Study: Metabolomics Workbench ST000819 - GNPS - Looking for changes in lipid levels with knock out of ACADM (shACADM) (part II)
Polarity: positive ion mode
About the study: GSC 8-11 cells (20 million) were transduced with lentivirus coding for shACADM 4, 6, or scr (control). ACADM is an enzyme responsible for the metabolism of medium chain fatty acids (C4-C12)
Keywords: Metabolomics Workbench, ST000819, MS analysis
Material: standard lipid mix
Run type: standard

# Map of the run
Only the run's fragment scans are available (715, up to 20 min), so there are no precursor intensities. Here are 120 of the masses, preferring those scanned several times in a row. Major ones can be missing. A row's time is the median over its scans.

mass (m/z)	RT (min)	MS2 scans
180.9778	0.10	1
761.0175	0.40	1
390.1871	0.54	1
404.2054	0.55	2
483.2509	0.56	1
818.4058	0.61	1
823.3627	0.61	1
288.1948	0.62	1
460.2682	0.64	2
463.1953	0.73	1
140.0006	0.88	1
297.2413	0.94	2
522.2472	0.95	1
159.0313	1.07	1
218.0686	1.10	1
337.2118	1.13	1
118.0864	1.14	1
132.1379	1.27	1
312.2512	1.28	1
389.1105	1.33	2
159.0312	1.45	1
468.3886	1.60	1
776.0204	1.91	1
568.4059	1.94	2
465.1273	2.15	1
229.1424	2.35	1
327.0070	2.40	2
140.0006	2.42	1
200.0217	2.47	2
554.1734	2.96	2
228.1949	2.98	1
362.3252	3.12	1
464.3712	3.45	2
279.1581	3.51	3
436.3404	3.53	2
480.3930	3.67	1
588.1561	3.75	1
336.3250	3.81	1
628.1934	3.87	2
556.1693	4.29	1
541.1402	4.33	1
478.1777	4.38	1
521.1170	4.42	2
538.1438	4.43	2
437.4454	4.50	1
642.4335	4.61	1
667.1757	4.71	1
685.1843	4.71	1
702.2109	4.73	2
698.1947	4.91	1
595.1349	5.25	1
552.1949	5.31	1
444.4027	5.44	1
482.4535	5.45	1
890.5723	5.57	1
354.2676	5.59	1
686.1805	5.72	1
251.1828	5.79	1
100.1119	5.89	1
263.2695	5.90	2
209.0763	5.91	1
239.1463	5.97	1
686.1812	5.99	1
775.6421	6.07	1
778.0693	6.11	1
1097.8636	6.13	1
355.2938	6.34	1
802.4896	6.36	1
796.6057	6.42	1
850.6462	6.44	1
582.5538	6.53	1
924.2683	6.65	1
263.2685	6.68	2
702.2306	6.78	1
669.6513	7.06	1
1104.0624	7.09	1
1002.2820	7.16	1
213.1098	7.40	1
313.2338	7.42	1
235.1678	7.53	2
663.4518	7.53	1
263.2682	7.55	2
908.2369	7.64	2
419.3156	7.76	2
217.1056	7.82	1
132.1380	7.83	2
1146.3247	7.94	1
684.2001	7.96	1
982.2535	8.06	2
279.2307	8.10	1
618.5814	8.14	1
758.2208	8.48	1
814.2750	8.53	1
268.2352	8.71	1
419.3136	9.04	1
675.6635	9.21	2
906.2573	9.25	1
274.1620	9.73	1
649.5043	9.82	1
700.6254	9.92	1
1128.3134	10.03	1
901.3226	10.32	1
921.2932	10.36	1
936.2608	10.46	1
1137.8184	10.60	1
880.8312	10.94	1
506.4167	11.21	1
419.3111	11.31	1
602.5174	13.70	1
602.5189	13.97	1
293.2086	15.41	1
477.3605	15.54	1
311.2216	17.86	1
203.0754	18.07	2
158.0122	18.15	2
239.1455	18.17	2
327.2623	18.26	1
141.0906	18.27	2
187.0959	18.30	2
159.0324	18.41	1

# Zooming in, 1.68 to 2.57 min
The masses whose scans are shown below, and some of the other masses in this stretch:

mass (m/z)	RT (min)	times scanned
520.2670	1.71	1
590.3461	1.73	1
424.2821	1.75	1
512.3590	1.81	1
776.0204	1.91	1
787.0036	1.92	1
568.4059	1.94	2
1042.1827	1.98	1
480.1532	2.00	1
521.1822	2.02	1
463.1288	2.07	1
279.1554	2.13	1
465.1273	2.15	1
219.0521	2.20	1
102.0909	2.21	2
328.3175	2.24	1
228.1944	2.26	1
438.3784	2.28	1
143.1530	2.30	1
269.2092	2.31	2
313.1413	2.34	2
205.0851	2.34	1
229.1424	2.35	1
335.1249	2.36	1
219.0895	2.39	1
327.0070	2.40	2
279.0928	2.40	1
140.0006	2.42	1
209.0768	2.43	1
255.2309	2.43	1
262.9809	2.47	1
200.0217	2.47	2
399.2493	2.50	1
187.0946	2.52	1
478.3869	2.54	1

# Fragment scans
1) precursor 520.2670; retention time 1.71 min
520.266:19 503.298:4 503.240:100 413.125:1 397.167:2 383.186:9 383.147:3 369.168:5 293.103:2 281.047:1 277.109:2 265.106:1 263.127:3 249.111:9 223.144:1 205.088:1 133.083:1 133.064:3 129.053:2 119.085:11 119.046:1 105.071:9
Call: Tentative composition C31H38NO6+.
Annotated peaks:
- 520.266 C31H38NO6+ precursor
- 503.240 C31H35O6+
- 383.186 C23H27O5+
- 369.168 C22H25O5+
- 249.111 C14H17O4+
- 119.085 C9H11+
- 105.071 C8H9+

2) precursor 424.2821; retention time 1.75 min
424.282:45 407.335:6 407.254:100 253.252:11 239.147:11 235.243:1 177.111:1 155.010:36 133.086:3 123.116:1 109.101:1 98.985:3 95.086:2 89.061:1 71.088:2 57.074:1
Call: Neutral losses: NH3 to 407.254. Candidate ion formulas, none certain: C20H43NO6P+, score 0.79. If C20H43NO6P+: peaks explained: 407.254 C20H40O6P+, 253.252 C17H33O+, 155.010 C3H8O5P+.

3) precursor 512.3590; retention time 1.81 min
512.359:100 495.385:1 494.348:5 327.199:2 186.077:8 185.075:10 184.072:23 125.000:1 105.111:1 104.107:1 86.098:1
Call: Neutral losses: H2O to 494.348. Small ions: 104.107 C5H14NO+.

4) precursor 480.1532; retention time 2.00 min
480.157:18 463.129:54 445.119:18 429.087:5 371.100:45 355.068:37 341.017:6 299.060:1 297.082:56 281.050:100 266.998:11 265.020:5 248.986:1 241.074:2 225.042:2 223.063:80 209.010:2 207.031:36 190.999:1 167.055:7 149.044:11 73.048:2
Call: Neutral losses: NH3 to 463.129. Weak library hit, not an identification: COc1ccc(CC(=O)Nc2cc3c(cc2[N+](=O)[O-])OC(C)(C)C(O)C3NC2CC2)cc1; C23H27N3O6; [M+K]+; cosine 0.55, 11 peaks.

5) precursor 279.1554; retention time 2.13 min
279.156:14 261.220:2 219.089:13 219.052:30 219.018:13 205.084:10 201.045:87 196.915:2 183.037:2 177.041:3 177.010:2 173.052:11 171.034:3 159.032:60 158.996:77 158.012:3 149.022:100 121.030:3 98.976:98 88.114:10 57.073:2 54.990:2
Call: Reads as calcium adduct ion (CaC10H27N2O4+).

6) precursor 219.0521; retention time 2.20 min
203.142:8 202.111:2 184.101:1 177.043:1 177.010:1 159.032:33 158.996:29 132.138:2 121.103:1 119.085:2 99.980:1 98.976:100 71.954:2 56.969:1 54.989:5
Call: Likely metal adduct ion.

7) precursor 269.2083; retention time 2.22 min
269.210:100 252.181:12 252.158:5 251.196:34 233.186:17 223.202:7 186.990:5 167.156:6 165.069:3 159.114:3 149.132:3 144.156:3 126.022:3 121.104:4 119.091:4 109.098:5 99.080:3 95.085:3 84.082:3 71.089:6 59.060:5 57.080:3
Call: The ion is C16H29O3+. A better scan would help confirm this.

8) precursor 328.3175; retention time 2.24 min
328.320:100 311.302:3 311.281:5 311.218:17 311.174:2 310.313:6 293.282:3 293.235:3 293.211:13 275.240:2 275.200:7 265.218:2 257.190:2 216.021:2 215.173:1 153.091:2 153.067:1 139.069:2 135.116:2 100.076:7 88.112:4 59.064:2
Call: Neutral losses: H2O + NH3 to 293.282. Small ions: 88.112 C5H14N+.

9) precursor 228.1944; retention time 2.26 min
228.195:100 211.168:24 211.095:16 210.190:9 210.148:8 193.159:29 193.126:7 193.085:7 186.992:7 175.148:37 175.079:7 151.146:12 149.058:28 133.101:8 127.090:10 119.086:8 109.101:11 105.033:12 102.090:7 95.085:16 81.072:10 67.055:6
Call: [M+H]+ of C13H25NO2; best candidate, uncertain: 1-(heptan-2-ylamino)cyclopentane-1-carboxylic acid, CCCCCC(C)NC1(C(=O)O)CCCC1.

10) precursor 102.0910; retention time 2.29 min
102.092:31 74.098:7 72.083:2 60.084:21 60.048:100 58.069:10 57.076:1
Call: Tentative composition C5H12NO+.

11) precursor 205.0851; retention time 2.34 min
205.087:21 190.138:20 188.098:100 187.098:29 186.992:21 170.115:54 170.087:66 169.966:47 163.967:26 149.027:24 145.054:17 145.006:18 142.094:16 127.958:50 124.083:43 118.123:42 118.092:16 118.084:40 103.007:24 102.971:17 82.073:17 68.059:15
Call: Tentative composition C12H13O3+. The call may need more than this one scan. Some main peaks are unassigned, so the spectrum may be mixed.

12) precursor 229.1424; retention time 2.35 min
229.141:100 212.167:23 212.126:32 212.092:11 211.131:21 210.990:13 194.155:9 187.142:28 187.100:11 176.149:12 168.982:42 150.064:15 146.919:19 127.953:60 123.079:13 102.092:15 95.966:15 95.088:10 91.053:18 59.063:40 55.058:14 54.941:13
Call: Tentative composition C12H21O4+. The call may need more than this one scan.

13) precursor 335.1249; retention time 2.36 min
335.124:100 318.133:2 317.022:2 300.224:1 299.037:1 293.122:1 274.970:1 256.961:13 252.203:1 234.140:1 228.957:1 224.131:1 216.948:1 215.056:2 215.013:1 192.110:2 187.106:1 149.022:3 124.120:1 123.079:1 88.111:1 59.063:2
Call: The ion is C19H20NaO4+. Another ion of the same compound would help confirm this.

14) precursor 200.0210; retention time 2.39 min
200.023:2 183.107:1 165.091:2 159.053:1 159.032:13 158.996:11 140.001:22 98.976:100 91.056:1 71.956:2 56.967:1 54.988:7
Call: Reads as calcium adduct ion (CaC6H10NO4+).

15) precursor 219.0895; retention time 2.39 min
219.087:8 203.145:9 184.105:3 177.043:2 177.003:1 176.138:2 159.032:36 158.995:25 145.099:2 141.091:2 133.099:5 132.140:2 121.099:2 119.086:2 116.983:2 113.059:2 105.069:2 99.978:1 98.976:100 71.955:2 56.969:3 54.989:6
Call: Likely metal adduct ion.

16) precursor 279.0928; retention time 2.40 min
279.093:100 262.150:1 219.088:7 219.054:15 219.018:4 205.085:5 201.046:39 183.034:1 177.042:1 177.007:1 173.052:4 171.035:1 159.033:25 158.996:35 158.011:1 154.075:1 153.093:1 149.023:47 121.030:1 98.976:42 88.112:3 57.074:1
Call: The ion is C18H16OP+. Some main peaks are unassigned, so the spectrum may be mixed.

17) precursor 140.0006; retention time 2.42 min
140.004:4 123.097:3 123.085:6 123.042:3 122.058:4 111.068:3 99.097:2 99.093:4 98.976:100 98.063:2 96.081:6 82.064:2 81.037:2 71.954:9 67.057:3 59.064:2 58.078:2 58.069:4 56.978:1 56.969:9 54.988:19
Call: Likely inorganic or metal-containing ion.

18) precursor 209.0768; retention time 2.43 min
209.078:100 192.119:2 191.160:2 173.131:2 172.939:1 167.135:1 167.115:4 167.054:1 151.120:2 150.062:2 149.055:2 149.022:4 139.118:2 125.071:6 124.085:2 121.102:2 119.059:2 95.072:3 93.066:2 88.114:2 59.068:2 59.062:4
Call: Tentative composition C9H14NaO4+. Another ion of the same compound would help confirm this.

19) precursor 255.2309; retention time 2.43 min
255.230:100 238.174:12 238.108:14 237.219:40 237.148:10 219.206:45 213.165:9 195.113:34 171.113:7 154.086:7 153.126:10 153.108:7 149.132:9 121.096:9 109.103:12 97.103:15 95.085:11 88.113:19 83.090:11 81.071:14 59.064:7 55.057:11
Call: The ion is C16H31O2+.

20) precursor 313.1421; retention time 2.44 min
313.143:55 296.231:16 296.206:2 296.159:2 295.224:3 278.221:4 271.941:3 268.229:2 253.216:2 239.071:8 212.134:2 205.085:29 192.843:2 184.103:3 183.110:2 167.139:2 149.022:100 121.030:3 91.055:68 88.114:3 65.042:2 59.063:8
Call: Likely Benzyl butyl phthalate, CCCCOC(=O)c1ccccc1C(=O)OCc1ccccc1 or a close isomer (C19H20O4, [M+H]+). A better scan would help confirm this.
Annotated peaks:
- 313.143 C19H21O4+ precursor
- 239.071 C15H11O3+
- 205.085 C12H13O3+
- 149.022 C8H5O3+
- 91.055 C7H7+

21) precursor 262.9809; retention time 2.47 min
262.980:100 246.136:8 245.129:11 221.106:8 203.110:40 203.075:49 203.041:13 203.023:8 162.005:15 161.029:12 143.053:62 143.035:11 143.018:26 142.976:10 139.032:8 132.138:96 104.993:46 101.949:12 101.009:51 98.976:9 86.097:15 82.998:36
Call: Not annotated.

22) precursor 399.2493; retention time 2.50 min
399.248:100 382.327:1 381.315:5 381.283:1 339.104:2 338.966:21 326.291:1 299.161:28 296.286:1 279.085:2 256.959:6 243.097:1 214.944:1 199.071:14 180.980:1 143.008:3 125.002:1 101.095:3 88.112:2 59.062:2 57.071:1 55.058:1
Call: [M+H]+ of C18H39O7P: Tri(butoxyethyl)phosphate, CCCCOCCOP(=O)(OCCOCCCC)OCCOCCCC, or an isomer much like it. Class: Organic phosphoric acids and derivatives.
Annotated peaks:
- 399.248 C18H40O7P+ precursor
- 299.161 C12H28O6P+
- 199.071 C6H16O5P+
- 101.095 C6H13O+
Ranked candidates for C18H39O7P [M+H]+:
- 0.48 Tri(butoxyethyl)phosphate, CCCCOCCOP(=O)(OCCOCCCC)OCCOCCCC
- 0.52 other

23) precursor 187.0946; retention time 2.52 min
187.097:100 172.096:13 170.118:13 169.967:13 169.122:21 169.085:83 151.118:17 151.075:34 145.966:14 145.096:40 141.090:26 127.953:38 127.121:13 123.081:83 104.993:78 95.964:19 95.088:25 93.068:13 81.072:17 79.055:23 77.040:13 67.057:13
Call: Tentative composition C9H15O4+. A better scan would help confirm this.

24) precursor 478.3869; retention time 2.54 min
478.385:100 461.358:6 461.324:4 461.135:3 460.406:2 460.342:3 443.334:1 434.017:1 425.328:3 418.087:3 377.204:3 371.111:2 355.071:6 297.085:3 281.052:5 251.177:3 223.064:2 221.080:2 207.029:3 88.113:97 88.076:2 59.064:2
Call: Candidate ion formulas, none certain: C29H52NO4+, score 0.79. If C29H52NO4+: fragments: 461.358 C29H49O4+, 88.113 C5H14N+.

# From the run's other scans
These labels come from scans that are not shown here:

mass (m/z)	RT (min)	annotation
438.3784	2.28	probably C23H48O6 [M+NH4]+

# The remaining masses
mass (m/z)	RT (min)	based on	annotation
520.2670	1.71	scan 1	tentatively C31H38NO6+
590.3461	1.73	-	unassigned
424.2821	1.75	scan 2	unassigned
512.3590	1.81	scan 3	unassigned
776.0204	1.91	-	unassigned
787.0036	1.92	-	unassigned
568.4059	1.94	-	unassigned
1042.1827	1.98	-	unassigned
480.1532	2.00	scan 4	unassigned
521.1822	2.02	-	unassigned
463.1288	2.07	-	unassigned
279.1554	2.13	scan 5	probably a calcium adduct ion
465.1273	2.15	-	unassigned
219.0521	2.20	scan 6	probably a metal adduct ion
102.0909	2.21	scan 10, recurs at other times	tentatively C5H12NO+ (perhaps background, or a peak's tail)
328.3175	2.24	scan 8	unassigned
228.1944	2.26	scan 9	tentatively 1-(heptan-2-ylamino)cyclopentane-1-carboxylic acid, C13H25NO2 [M+H]+
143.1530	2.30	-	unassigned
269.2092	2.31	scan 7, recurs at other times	probably C16H29O3+ (perhaps background, or a peak's tail)
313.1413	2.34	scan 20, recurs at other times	likely Benzyl butyl phthalate or an isomer, C19H20O4 [M+H]+, usually a lab contaminant (perhaps background, or a peak's tail)
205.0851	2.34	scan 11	tentatively C12H13O3+ (the spectrum may be mixed)
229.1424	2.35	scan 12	tentatively C12H21O4+
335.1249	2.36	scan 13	probably C19H20NaO4+
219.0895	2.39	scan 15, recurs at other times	probably a metal adduct ion (perhaps background, or a peak's tail)
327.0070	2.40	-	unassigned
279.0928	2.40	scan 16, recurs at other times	probably C18H16OP+ (the spectrum may be mixed) (perhaps background, or a peak's tail)
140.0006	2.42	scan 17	probably an inorganic or metal-containing ion
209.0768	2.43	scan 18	tentatively C9H14NaO4+
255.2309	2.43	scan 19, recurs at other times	probably C16H31O2+ (perhaps background, or a peak's tail)
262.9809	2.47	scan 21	unassigned
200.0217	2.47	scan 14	probably a calcium adduct ion
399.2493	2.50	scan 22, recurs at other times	Tri(butoxyethyl)phosphate or an isomer, C18H39O7P [M+H]+, usually a lab contaminant (perhaps background, or a peak's tail)
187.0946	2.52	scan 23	tentatively C9H15O4+
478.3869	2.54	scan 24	unassigned